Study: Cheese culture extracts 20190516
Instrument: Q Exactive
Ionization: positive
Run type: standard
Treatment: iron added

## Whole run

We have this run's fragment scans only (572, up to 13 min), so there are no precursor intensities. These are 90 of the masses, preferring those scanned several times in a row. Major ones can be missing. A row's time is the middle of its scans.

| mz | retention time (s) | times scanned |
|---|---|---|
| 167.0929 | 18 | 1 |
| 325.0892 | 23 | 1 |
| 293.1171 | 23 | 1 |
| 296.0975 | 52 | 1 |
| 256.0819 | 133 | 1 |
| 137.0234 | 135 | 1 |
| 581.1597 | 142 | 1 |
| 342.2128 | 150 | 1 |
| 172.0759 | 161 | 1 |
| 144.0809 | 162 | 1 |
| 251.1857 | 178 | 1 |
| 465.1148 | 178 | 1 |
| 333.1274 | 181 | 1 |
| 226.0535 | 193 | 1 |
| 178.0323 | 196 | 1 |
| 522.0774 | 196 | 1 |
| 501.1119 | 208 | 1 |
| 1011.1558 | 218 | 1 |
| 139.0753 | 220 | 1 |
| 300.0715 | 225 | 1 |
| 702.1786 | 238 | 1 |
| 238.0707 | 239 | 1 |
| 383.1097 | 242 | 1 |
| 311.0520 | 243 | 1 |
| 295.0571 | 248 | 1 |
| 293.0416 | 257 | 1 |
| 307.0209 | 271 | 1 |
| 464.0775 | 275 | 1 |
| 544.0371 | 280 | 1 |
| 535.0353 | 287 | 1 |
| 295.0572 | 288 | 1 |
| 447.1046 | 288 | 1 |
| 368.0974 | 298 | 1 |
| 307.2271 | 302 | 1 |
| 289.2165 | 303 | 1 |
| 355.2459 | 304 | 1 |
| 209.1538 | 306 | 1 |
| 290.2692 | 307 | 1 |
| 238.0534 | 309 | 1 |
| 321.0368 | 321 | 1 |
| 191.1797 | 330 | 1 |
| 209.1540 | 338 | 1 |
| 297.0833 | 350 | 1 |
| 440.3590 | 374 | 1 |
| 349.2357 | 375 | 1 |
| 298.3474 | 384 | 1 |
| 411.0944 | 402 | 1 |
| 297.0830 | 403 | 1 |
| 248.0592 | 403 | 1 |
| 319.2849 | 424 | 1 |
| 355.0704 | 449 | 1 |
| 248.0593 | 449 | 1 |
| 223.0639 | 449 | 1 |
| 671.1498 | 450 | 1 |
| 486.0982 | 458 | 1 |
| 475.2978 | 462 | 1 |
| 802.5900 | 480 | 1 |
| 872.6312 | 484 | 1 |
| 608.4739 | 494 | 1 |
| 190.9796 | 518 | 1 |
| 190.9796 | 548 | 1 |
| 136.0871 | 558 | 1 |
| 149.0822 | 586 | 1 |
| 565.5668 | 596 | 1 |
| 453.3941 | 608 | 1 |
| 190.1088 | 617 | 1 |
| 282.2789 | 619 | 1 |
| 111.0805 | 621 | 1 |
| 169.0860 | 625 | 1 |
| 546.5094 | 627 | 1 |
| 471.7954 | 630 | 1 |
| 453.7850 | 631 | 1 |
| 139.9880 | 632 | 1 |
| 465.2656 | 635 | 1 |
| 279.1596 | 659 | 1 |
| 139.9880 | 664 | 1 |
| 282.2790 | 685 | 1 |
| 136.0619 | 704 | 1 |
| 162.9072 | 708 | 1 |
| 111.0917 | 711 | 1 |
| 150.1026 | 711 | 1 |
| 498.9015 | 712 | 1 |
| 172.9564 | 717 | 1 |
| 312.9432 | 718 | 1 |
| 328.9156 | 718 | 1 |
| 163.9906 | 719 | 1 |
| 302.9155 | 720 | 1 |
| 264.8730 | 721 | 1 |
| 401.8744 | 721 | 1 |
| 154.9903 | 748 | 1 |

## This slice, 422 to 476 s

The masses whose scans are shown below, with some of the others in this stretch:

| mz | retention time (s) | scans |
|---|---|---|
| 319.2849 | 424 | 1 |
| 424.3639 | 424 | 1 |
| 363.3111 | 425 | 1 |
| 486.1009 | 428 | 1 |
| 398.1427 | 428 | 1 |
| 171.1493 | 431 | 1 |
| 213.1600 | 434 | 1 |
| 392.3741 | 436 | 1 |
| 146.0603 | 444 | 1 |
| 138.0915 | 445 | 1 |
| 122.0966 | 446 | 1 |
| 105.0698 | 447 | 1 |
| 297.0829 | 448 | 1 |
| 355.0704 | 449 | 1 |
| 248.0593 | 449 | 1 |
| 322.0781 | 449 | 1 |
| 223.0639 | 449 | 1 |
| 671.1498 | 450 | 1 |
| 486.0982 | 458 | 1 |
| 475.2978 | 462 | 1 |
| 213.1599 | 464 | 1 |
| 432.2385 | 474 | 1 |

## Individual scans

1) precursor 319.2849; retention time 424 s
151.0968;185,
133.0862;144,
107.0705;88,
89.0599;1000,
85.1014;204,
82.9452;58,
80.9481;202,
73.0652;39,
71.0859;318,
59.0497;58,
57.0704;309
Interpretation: Ion C18H39O4+, likely [M+H]+ of C18H38O4; structure open. Confidence 0.98. Class: Organooxygen compounds.
Fragment ions: m/z 57.0704 C4H9+; m/z 59.0497 C3H7O+; m/z 71.0859 C5H11+; m/z 85.1014 C6H13+; m/z 107.0705 C4H11O3+; m/z 151.0968 C6H15O4+

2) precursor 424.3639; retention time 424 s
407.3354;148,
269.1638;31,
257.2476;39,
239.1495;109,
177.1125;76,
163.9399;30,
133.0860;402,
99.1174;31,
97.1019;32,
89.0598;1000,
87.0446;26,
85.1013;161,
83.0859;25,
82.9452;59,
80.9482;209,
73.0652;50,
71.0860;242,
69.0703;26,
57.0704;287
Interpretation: Laureth-5, CCCCCCCCCCCCOCCOCCOCCOCCOCCO or a close isomer (C22H46O6, [M+NH4]+). Confidence 0.93. Class: Organooxygen compounds.
Fragment ions: m/z 57.0704 C4H9+; m/z 71.0860 C5H11+; m/z 73.0652 C4H9O+; m/z 85.1013 C6H13+; m/z 239.1495 C10H23O6+
Candidates for C22H46O6 [M+NH4]+, with the chance of each: Laureth-5, CCCCCCCCCCCCOCCOCCOCCOCCOCCO: 0.34; CCCCCC(C)CCCCCOCCOCCOCCOCCOCCO: 0.07; CCCCCCCCC(C)CCOCCOCCOCCOCCOCCO: 0.06; CCCCCCC(C)CCCCOCCOCCOCCOCCOCCO: 0.03; other: 0.50

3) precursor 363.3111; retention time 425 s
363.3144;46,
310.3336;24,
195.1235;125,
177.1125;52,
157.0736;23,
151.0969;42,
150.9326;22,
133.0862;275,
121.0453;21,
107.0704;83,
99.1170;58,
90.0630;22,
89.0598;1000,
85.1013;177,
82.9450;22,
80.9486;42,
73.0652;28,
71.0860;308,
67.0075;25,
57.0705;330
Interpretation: C20H42O5, [M+H]+: 3,6,9,12-Tetraoxatetracosan-1-ol or an isomer (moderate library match). CCCCCCCCCCCCOCCOCCOCCOCCO The spectrum does not place double bonds or branches.
Fragment ions: m/z 57.0705 C4H9+; m/z 71.0860 C5H11+; m/z 73.0652 C4H9O+; m/z 85.1013 C6H13+; m/z 99.1170 C7H15+; m/z 107.0704 C4H11O3+; m/z 151.0969 C6H15O4+; m/z 195.1235 C8H19O5+; m/z 363.3144 C20H43O5+ (precursor)

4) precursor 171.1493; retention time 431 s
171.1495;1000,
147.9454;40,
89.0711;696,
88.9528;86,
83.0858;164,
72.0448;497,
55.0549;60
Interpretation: Ion C9H19N2O+, likely [M+H]+ of C9H18N2O; structure open. Confidence 0.90.
Fragment ions: m/z 55.0549 C4H7+; m/z 72.0448 C3H6NO+ loss of C6H13N; m/z 83.0858 C6H11+ loss of C3H8N2O; m/z 89.0711 C3H9N2O+ loss of C6H10; m/z 171.1495 C9H19N2O+ (precursor)
Candidates for C9H18N2O [M+H]+, with the chance of each: 3-Cyclohexyl-1,1-dimethylurea, CN(C)C(=O)NC1CCCCC1: 0.14; other: 0.86

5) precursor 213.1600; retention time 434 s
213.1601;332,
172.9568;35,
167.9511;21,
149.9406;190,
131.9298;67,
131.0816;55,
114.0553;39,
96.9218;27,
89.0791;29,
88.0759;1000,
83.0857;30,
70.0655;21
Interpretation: [M+H]+ of C11H20N2O2; a weak lead is N-cyclohexylmorpholine-4-carboxamide, O=C(NC1CCCCC1)N1CCOCC1 or something close to it. Confidence 0.51. Class: Oxazinanes.
Fragment ions: m/z 88.0759 C4H10NO+; m/z 131.0816 C5H11N2O2+ loss of C6H10; m/z 213.1601 C11H21N2O2+ (precursor)
Candidates for C11H20N2O2 [M+H]+, with the chance of each: N-cyclohexylmorpholine-4-carboxamide, O=C(NC1CCCCC1)N1CCOCC1: 0.46; other: 0.54

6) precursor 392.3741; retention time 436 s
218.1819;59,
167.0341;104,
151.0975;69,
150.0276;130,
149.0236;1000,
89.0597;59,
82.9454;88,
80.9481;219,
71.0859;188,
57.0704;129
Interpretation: Ion C22H50NO4+, likely [M+NH4]+ of C22H46O4; structure open.

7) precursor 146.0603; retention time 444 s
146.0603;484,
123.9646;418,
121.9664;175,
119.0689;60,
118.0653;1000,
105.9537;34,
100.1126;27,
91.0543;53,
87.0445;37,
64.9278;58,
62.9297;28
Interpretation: Best ion formula, uncertain: C9H8NO+. The call may need more than this one scan. Confidence 0.73.
Fragment ions: m/z 91.0543 C7H7+ loss of C2HNO; m/z 118.0653 C8H8N+ loss of CO; m/z 146.0603 C9H8NO+ (precursor)

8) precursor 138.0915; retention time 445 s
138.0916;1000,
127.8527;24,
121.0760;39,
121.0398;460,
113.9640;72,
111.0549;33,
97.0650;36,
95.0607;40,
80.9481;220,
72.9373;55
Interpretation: Composition C8H12NO+; not identified further.

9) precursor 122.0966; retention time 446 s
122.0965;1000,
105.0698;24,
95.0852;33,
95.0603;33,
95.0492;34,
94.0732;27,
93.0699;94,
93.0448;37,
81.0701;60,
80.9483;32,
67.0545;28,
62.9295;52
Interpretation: Best ion formula, uncertain: C8H12N+. The call may need more than this one scan. Confidence 0.84.
Fragment ions: m/z 67.0545 C5H7+ loss of C3H5N; m/z 81.0701 C6H9+ loss of C2H3N; m/z 93.0699 C7H9+ loss of CH3N; m/z 95.0852 C7H11+ loss of HCN; m/z 105.0698 C8H9+ loss of NH3; m/z 122.0965 C8H12N+ (precursor)

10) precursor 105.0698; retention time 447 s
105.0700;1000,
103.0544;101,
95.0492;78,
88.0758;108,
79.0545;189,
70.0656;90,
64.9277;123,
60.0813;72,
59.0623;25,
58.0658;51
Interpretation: Fragments with one fitting formula: 103.0544 C8H7+, 79.0545 C6H7+.

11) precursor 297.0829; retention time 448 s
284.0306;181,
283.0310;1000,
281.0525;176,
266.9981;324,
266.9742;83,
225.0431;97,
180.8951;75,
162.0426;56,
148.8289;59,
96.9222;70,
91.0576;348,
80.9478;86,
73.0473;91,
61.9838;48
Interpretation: Reads as iron adduct ion (FeC10H25O4S+). Confidence 0.68.

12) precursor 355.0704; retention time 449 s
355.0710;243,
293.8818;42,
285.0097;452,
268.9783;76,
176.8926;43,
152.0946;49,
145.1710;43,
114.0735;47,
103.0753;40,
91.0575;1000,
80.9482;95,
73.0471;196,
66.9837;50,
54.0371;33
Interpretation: Reads as siloxane background ion. Confidence 0.95.

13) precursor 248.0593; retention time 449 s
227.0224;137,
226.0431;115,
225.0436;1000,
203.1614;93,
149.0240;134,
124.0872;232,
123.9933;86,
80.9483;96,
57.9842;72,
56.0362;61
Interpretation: Reads as siloxane background ion. Confidence 0.95.

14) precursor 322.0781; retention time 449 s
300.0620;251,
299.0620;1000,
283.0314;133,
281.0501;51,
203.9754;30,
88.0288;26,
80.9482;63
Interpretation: Reads as siloxane background ion. Confidence 0.95.

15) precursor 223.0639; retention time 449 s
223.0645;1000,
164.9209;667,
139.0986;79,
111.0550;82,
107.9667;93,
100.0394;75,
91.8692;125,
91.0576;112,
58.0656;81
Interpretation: Fragments with one fitting formula: 111.0550 C5H7N2O+, 58.0656 C3H8N+.

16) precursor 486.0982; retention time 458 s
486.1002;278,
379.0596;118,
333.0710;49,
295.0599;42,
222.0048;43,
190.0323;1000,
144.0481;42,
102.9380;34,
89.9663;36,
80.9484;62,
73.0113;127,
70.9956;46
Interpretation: Ion C23H24N3O3S3+, likely [M+H]+ of C23H23N3O3S3; structure open. Confidence 0.73.
Fragment ions: m/z 70.9956 C3H3S+; m/z 73.0113 C3H5S+; m/z 144.0481 C6H10NOS+; m/z 190.0323 C10H8NOS+; m/z 222.0048 C10H8NOS2+; m/z 333.0710 C19H13N2O2S+; m/z 379.0596 C17H19N2O2S3+; m/z 486.1002 C23H24N3O3S3+ (precursor)

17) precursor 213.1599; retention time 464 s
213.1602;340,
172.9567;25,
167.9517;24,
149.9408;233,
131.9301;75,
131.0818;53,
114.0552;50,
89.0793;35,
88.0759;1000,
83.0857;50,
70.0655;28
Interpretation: [M+H]+ of C11H20N2O2; a weak lead is N-cyclohexylmorpholine-4-carboxamide, O=C(NC1CCCCC1)N1CCOCC1 or something close to it. Confidence 0.51. Class: Oxazinanes.
Fragment ions: m/z 83.0857 C6H11+; m/z 88.0759 C4H10NO+; m/z 114.0552 C5H8NO2+ loss of C6H13N; m/z 131.0818 C5H11N2O2+ loss of C6H10; m/z 213.1602 C11H21N2O2+ (precursor)
Candidates for C11H20N2O2 [M+H]+, with the chance of each: N-cyclohexylmorpholine-4-carboxamide, O=C(NC1CCCCC1)N1CCOCC1: 0.46; other: 0.54

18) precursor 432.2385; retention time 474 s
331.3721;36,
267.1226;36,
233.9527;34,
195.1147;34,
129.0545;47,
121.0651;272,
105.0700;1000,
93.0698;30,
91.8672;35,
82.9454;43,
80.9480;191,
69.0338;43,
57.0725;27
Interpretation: Best ion formula, uncertain: C24H34NO6+. Confidence 0.85.
Fragment ions: m/z 69.0338 C4H5O+; m/z 105.0700 C8H9+; m/z 121.0651 C8H9O+; m/z 129.0545 C6H9O3+

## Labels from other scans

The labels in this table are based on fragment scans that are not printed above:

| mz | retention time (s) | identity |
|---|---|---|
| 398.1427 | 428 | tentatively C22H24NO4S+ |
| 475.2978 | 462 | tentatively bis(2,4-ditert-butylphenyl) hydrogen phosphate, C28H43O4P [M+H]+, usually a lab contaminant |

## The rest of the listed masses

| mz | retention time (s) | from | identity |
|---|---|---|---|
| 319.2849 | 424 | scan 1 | probably C18H38O4 [M+H]+ |
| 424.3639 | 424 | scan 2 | Laureth-5 or an isomer, C22H46O6 [M+NH4]+, usually a lab contaminant |
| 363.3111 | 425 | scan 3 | tentatively 3,6,9,12-Tetraoxatetracosan-1-ol or an isomer, C20H42O5 [M+H]+, usually a lab contaminant |
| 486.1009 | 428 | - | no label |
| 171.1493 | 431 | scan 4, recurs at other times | probably C9H18N2O [M+H]+ (perhaps background, or a peak's tail) |
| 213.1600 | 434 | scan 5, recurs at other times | tentatively N-cyclohexylmorpholine-4-carboxamide or an isomer, C11H20N2O2 [M+H]+, usually a lab contaminant (perhaps background, or a peak's tail) |
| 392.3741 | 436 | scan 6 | probably C22H46O4 [M+NH4]+ |
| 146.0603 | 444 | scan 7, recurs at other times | tentatively C9H8NO+ (perhaps background, or a peak's tail) |
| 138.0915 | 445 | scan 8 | probably C8H12NO+ |
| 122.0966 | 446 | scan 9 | tentatively C8H12N+ |
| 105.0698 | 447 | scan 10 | no label |
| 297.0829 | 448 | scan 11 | probably an iron adduct ion |
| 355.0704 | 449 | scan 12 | probably a siloxane background ion |
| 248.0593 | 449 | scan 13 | probably a siloxane background ion |
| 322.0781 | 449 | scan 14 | probably a siloxane background ion |
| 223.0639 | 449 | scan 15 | no label |
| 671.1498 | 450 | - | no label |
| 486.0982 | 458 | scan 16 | probably C23H23N3O3S3 [M+H]+ |
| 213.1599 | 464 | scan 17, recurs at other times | tentatively N-cyclohexylmorpholine-4-carboxamide or an isomer, C11H20N2O2 [M+H]+, usually a lab contaminant (perhaps background, or a peak's tail) |
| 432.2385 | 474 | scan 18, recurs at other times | tentatively C24H34NO6+ (perhaps background, or a peak's tail) |